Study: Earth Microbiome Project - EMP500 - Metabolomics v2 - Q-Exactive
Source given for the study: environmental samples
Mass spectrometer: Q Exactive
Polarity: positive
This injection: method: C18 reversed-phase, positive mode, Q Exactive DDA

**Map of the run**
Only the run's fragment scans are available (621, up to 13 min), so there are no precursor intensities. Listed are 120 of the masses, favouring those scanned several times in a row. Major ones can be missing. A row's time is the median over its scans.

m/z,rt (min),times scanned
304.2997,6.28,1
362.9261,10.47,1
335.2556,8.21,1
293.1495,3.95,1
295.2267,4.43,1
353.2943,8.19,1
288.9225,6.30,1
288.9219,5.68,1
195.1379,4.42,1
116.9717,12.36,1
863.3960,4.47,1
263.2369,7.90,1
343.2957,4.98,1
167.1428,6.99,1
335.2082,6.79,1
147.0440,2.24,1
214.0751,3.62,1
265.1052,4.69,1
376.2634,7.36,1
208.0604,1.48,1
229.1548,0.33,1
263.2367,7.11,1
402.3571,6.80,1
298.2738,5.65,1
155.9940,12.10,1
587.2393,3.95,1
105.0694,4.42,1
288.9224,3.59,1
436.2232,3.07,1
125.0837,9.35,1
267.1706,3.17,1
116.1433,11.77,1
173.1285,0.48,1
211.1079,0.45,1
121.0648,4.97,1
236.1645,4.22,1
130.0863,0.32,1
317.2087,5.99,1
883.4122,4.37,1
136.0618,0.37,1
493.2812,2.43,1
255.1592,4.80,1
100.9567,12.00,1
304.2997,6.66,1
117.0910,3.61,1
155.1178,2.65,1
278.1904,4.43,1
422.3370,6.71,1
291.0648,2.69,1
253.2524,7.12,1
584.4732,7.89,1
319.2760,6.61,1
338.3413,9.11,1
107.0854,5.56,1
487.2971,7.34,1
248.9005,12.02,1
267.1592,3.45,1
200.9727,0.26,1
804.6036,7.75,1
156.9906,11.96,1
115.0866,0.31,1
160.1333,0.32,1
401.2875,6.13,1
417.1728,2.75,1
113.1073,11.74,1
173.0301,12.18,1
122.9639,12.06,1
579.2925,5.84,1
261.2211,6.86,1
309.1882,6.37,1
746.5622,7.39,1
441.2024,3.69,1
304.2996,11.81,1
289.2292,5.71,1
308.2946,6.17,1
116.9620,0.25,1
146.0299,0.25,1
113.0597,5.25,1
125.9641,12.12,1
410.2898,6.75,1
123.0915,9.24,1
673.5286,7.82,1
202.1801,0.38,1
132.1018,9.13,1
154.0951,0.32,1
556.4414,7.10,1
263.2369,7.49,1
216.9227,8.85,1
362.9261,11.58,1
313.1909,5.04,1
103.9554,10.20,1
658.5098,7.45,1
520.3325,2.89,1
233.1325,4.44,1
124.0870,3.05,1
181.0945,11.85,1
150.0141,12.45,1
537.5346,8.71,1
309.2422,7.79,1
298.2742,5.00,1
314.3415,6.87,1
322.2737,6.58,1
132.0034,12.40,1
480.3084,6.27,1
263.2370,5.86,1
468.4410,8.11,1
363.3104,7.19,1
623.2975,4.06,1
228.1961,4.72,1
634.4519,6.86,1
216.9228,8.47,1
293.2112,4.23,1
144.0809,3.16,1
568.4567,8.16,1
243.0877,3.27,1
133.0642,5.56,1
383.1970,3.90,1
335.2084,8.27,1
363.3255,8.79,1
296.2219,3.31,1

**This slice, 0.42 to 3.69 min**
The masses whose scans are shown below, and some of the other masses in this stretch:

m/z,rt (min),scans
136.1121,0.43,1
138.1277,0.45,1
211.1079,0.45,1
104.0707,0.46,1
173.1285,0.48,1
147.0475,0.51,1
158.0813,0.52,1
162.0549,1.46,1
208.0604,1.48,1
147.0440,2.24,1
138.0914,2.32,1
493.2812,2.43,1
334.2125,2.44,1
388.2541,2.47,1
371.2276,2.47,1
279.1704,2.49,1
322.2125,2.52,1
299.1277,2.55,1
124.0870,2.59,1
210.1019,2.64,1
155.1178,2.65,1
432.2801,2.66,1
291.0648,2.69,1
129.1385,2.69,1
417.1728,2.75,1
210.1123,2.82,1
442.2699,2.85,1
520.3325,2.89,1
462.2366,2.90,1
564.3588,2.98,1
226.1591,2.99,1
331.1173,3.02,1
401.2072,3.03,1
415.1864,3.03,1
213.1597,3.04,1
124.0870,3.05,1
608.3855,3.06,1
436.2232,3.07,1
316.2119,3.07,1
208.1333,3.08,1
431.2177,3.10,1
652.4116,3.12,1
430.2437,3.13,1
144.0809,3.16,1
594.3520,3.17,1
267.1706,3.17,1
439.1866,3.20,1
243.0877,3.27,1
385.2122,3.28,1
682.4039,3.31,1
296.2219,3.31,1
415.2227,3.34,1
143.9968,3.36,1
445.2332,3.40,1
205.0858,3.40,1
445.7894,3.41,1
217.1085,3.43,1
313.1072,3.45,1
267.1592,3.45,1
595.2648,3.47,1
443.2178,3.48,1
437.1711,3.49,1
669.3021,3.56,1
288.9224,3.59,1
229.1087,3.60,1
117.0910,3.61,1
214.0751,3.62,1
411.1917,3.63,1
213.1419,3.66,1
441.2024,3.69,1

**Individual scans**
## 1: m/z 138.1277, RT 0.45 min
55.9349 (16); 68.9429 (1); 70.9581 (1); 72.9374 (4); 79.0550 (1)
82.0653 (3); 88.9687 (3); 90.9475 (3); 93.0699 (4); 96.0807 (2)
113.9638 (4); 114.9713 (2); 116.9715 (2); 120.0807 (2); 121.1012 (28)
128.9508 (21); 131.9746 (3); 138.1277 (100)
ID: Mass differences fit NH3 to 121.1012, C2H7N to 93.0699, C4H8 to 82.0653. Ion formula C9H16N+; adduct and structure open.

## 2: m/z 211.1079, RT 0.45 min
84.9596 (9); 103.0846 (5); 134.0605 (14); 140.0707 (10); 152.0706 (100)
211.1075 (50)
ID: [M+H]+ of C10H14N2O3; best candidate, uncertain: CC(=O)NCc1c(CO)cnc(C)c1O. Estimated probability 0.63.
Chance of each structure for C10H14N2O3 [M+H]+: CC(=O)NCc1c(CO)cnc(C)c1O (0.63); CC(=O)NCc1c(C)cc(C)n(O)c1=O (0.04); CC(=O)OCc1cnc(C)c(O)c1CN (0.04); other (0.29)

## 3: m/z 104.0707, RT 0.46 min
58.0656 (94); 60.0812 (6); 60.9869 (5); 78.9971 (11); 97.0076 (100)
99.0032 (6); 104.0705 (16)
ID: Mass differences fit CH2O2 to 58.0656. Ion C4H10NO2+, likely [M+H]+ of C4H9NO2; structure open.

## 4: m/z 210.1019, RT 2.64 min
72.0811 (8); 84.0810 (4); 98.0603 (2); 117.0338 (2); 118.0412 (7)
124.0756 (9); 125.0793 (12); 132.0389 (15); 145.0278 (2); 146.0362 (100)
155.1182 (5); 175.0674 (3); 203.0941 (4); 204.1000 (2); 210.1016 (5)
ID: By mass alone: 72.0811 C4H10N+. No formula scored well. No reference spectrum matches.

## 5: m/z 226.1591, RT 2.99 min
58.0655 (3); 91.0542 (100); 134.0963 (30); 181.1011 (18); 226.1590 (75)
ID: Ion formula C16H20N+; adduct and structure open. Estimated probability 1.00. Likely class: Benzene and substituted derivatives.

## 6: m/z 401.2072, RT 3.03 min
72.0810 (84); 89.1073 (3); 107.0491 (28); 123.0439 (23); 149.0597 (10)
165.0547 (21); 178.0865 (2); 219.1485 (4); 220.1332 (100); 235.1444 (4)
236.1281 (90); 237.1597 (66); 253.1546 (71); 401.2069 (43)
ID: Ion C22H29N2O5+, likely [M+H]+ of C22H28N2O5; structure open. Estimated probability 0.99. Likely class: Phenols.
Chance of each structure for C22H28N2O5 [M+H]+: O=C(CCc1ccc(O)cc1)NCCCCNC(=O)CCc1ccc(O)c(O)c1 (in silico) (0.21); other (0.79)

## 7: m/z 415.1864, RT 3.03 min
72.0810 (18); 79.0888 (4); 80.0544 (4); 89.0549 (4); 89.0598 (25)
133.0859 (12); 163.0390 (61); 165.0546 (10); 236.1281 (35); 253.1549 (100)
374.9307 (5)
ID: Ion C22H27N2O6+, likely [M+H]+ of C22H26N2O6; structure open. Estimated probability 0.94.
Chance of each structure for C22H26N2O6 [M+H]+: O=C(C=Cc1ccc(O)c(O)c1)NCCCCNC(=O)CCc1ccc(O)c(O)c1 (in silico) (0.22); other (0.78)

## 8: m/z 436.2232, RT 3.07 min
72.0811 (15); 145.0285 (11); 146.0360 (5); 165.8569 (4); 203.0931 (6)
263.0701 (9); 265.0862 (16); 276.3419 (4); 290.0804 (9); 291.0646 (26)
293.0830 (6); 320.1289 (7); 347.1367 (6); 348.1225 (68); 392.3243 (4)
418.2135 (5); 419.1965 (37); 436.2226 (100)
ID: Ion C25H30N3O4+, likely [M+H]+ of C25H29N3O4; structure open. Estimated probability 0.95.
Chance of each structure for C25H29N3O4 [M+H]+: Cadabicine, O=C1C=Cc2ccc(O)c(c2)Oc2ccc(cc2)C=CC(=O)NCCCNCCCCN1 (0.22); O=C1C=Cc2ccc(cc2)Oc2cc(ccc2O)C=CC(=O)NCCCNCCCCN1 (in silico) (0.06); other (0.72)

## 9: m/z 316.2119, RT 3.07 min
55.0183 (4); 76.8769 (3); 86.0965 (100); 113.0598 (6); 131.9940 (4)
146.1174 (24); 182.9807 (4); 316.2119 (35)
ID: Ion C16H30NO5+, likely [M+H]+ of C16H29NO5; structure open. This scan alone may not settle the call. Estimated probability 0.84.
Chance of each structure for C16H29NO5 [M+H]+: CC(C)CC(NC(=O)CCCCCCCCC(=O)O)C(=O)O (in silico) (0.08); CCC(C)C(NC(=O)CCCCCCCCC(=O)O)C(=O)O (in silico) (0.04); other (0.88)

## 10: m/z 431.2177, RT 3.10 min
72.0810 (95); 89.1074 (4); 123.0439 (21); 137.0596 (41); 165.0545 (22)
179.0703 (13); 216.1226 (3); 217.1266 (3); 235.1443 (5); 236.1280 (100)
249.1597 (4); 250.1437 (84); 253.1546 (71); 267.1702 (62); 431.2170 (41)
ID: Ion C23H31N2O6+, likely [M+H]+ of C23H30N2O6; structure open. Estimated probability 1.00. Likely class: Phenols.
Chance of each structure for C23H30N2O6 [M+H]+: COc1cc(CCC(=O)NCCCCNC(=O)CCc2ccc(O)c(O)c2)ccc1O (in silico) (0.20); COc1ccc(CCC(=O)NCCCCNC(=O)CCc2ccc(O)c(O)c2)cc1O (in silico) (0.03); other (0.77)

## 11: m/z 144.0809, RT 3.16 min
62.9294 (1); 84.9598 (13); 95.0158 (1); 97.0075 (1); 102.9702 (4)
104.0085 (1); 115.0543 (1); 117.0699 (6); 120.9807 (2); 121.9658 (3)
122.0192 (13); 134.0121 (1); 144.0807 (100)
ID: Mass differences fit HCN to 117.0699. Ion formula C10H10N+; adduct and structure open. Another ion of the same compound would help confirm this.

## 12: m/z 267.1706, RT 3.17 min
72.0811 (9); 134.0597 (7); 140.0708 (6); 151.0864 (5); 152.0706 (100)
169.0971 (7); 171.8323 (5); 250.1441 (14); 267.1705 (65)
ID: Ion C14H23N2O3+, likely [M+H]+ of C14H22N2O3; structure open. Estimated probability 0.88. Likely class: Pyridines and derivatives.

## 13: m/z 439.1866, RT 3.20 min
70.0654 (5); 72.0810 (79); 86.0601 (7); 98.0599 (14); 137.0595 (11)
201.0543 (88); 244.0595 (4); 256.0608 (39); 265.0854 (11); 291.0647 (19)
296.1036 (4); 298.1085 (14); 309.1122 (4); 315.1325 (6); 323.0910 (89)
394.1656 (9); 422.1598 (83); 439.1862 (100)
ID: Best ion formula, uncertain: C24H27N2O6+. Estimated probability 0.88.

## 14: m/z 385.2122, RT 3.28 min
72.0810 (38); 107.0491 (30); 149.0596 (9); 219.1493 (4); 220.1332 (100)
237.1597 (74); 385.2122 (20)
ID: Ion formula C22H29N2O4+; adduct and structure open. Estimated probability 0.98.

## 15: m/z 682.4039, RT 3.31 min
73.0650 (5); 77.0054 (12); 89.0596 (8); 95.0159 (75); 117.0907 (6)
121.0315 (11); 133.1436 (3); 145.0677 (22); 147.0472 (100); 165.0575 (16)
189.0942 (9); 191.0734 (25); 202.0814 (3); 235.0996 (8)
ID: By mass alone: 117.0907 C6H13O2+, 89.0596 C4H9O2+, 73.0650 C4H9O+. No formula scored well. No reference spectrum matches.

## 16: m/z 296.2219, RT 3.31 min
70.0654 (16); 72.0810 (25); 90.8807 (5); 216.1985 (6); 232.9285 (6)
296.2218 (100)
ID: Ion C17H30NO3+, likely [M+H]+ of C17H29NO3; structure open. Estimated probability 0.82.
Chance of each structure for C17H29NO3 [M+H]+: 2-butoxy-N-[2-(2-propoxyphenoxy)ethyl]ethanamine, CCCCOCCNCCOc1ccccc1OCCC (0.04); C=CCOC(=O)C(=CC)OC1CC(C)(C)N(C)C(C)(C)C1 (0.03); other (0.93)

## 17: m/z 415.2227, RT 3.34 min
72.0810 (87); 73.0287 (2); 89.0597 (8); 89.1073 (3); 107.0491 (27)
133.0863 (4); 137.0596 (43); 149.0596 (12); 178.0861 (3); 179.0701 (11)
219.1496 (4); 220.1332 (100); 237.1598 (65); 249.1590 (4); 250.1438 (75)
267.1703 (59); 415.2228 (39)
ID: Ion C23H31N2O5+, likely [M+H]+ of C23H30N2O5; structure open. Estimated probability 0.98. Likely class: Phenols.
Chance of each structure for C23H30N2O5 [M+H]+: COc1cc(CCC(=O)NCCCCNC(=O)CCc2ccc(O)cc2)ccc1O (in silico) (0.20); other (0.80)

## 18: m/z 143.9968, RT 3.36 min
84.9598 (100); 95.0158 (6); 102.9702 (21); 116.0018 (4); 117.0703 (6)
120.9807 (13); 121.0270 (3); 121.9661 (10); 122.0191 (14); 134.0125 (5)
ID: Reads as inorganic or metal-containing ion. Estimated probability 0.80.

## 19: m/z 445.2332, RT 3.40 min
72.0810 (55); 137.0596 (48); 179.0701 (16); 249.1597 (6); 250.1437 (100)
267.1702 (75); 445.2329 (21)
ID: [M+H]+ of C24H32N2O6; best candidate, uncertain: JBIR-94, COc1cc(CCC(=O)NCCCCNC(=O)CCc2ccc(O)c(OC)c2)ccc1O. Estimated probability 0.70. Likely class: Phenols.
Chance of each structure for C24H32N2O6 [M+H]+: JBIR-94, COc1cc(CCC(=O)NCCCCNC(=O)CCc2ccc(O)c(OC)c2)ccc1O (0.70); other (0.30)

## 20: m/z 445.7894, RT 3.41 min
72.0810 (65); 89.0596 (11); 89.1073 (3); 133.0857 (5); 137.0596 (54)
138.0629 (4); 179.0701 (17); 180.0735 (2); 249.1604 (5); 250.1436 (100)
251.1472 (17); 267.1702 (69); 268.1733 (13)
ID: By mass alone: 89.0596 C4H9O2+, 72.0810 C4H10N+. No formula scored well. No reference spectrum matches.

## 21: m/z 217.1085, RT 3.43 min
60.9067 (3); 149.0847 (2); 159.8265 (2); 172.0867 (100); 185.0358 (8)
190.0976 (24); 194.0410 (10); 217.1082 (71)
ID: Mass differences fit HCN to 190.0976, CH3NO to 172.0867. Ion C11H13N4O+, likely [M+H]+ of C11H12N4O; structure open. Estimated probability 0.79.

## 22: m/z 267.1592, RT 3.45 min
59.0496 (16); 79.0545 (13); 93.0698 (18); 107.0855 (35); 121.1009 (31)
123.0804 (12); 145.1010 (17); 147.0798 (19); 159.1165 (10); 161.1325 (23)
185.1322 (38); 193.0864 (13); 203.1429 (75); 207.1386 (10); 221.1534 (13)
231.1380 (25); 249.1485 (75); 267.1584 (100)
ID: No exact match. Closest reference: Terrecyclic Acid, C=C1C(=O)CC2C3CCC(C(=O)O)C12CC3(C)C ([M+H]+ 249.1485), shifted by +18.0106 (+H2O). (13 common, 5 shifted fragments) Ion formula C15H23O4+. Treat the relationship as a lead only.

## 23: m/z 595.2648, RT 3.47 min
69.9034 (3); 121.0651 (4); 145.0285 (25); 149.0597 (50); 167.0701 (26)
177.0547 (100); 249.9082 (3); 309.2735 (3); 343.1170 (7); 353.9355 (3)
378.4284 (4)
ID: Best ion formula, uncertain: C32H39N2O9+. Estimated probability 0.74.

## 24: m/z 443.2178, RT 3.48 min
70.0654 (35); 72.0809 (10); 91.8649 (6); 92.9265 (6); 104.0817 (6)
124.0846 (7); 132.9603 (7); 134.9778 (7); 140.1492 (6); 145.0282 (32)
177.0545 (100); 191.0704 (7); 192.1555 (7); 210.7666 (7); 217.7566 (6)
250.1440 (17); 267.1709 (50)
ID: By mass alone: 72.0809 C4H10N+, 70.0654 C4H8N+. Commonly read as 70.0654 (proline immonium), though other structures fit. Ranked ion formulas (unconfirmed): C24H31N2O6+, score 0.63. The first would be C24H30N2O6 as [M+H]+. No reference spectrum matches.

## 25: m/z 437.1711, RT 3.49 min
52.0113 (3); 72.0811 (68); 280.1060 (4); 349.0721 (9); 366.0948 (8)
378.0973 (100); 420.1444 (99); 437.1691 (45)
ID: Mass differences fit NH3 to 420.1444, C3H9N to 378.0973. Best ion formula, uncertain: C24H25N2O6+. Estimated probability 0.82.

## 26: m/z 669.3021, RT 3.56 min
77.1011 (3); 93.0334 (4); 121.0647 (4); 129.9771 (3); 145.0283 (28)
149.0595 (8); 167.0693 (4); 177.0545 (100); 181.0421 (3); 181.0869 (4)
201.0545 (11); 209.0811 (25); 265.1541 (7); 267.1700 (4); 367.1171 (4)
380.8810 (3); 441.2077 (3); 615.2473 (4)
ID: Best ion formula, uncertain: C35H45N2O11+. Estimated probability 0.78.

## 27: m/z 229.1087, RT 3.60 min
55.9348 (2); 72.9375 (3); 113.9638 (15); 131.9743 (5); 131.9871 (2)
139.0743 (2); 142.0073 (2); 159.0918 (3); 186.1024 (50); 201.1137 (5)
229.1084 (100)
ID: Mass differences fit HNCO to 186.1024. Best ion formula, uncertain: C12H13N4O+. The call may need more than this one scan. Estimated probability 0.66.

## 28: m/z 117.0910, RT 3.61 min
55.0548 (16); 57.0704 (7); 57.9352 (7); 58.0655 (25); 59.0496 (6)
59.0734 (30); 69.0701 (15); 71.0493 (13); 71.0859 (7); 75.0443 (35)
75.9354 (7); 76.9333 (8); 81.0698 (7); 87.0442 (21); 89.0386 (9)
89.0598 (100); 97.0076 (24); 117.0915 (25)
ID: Mass differences fit C2H4 to 89.0598, C3H6 to 75.0443, C2H6O to 71.0493. [M+H]+ of C6H12O2; best candidate, uncertain: hexanoate, CCCCCC(=O)O. Estimated probability 0.57. Likely class: Fatty Acyls.
Chance of each structure for C6H12O2 [M+H]+: hexanoate, CCCCCC(=O)O (0.57); 4-Methylvaleric acid, CC(C)CCC(=O)O (0.10); 2-Methylvaleric Acid, CCCC(C)C(=O)O (0.05); CCC(C)CC(=O)O (0.04); other (0.24)

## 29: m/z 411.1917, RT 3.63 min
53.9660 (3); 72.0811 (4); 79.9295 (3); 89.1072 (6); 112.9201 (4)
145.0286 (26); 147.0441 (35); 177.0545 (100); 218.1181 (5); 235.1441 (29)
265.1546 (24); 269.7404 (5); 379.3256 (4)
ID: [M+H]+ of C23H26N2O5, probably COc1cc(C=CC(=O)NCCCCNC(=O)C=Cc2ccc(O)cc2)ccc1O. Estimated probability 0.72. Likely class: Cinnamic acids and derivatives.
Chance of each structure for C23H26N2O5 [M+H]+: COc1cc(C=CC(=O)NCCCCNC(=O)C=Cc2ccc(O)cc2)ccc1O (0.72); Coumaroyl feruloylputrescine, COc1cc(C=CC(=O)N(CCCCN)C(=O)C=Cc2ccc(O)cc2)ccc1O (0.04); other (0.24)

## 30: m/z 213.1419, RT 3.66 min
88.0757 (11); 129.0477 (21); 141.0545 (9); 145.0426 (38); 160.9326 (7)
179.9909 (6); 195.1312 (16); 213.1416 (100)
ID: Mass differences fit H2O to 195.1312. No formula scored well. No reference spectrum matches.

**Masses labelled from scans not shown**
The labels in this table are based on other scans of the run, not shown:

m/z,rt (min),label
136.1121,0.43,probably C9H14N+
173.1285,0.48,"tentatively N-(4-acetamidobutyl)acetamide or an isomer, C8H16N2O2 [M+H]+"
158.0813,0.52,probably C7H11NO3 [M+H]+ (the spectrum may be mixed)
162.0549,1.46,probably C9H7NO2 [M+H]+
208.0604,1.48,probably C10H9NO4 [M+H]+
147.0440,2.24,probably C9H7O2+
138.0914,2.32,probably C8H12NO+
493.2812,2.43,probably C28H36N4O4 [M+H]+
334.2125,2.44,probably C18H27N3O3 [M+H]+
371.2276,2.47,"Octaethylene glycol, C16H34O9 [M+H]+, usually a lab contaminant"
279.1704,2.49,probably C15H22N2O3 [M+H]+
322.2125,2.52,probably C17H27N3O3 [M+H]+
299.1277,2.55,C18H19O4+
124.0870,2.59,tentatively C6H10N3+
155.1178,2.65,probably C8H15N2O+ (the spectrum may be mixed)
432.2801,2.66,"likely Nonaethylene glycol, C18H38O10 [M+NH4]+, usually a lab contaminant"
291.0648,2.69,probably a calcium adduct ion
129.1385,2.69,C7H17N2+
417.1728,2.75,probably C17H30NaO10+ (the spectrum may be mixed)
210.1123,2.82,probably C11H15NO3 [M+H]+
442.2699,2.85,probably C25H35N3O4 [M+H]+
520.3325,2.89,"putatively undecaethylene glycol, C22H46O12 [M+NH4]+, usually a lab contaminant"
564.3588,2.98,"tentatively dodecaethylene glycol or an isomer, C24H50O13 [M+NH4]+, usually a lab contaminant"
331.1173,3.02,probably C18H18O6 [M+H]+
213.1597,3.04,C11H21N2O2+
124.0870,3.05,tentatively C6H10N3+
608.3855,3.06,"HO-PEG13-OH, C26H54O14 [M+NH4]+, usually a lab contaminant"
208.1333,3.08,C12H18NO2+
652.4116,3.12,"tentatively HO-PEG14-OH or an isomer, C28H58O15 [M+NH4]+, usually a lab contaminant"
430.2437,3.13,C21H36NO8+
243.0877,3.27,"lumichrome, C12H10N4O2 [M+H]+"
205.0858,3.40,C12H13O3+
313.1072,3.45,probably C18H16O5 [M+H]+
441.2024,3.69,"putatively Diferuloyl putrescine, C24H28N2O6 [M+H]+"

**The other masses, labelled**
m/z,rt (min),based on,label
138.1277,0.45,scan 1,probably C9H16N+
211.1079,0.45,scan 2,"tentatively CC(=O)NCc1c(CO)cnc(C)c1O, C10H14N2O3 [M+H]+"
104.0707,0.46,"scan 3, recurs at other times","probably C4H9NO2 [M+H]+ (perhaps background, or a peak's tail)"
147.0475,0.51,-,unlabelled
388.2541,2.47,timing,"probably [M+NH4]+ of the molecule that gives 371.2276 (Octaethylene glycol), usually a lab contaminant"
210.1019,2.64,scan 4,unlabelled
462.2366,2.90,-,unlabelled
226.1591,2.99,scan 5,C16H20N+
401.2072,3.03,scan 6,probably C22H28N2O5 [M+H]+
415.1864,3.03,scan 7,probably C22H26N2O6 [M+H]+
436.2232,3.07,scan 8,probably C25H29N3O4 [M+H]+
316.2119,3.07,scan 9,probably C16H29NO5 [M+H]+
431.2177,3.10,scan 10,probably C23H30N2O6 [M+H]+
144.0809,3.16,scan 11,probably C10H10N+
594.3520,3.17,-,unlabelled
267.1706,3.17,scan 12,probably C14H22N2O3 [M+H]+
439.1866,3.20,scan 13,tentatively C24H27N2O6+
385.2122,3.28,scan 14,C22H29N2O4+
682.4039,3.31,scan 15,unlabelled
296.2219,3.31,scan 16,probably C17H29NO3 [M+H]+
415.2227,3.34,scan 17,probably C23H30N2O5 [M+H]+
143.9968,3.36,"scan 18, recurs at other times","probably an inorganic or metal-containing ion (perhaps background, or a peak's tail)"
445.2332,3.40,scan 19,"tentatively JBIR-94, C24H32N2O6 [M+H]+"
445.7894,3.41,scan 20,unlabelled
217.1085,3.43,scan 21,probably C11H12N4O [M+H]+
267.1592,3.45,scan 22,C15H23O4+
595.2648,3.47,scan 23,tentatively C32H39N2O9+
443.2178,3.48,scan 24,unlabelled
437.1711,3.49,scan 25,tentatively C24H25N2O6+
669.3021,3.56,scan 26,tentatively C35H45N2O11+
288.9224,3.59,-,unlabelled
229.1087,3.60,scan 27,tentatively C12H13N4O+
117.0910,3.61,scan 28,"tentatively hexanoate, C6H12O2 [M+H]+"
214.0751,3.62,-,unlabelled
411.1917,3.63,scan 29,"likely COc1cc(C=CC(=O)NCCCCNC(=O)C=Cc2ccc(O)cc2)ccc1O, C23H26N2O5 [M+H]+"
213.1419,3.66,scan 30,unlabelled

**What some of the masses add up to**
- At 2.47 min, 2 masses probably come from one molecule, Octaethylene glycol (C16H34O9), usually a lab contaminant: 371.2276 [M+H]+ and 388.2541 [M+NH4]+.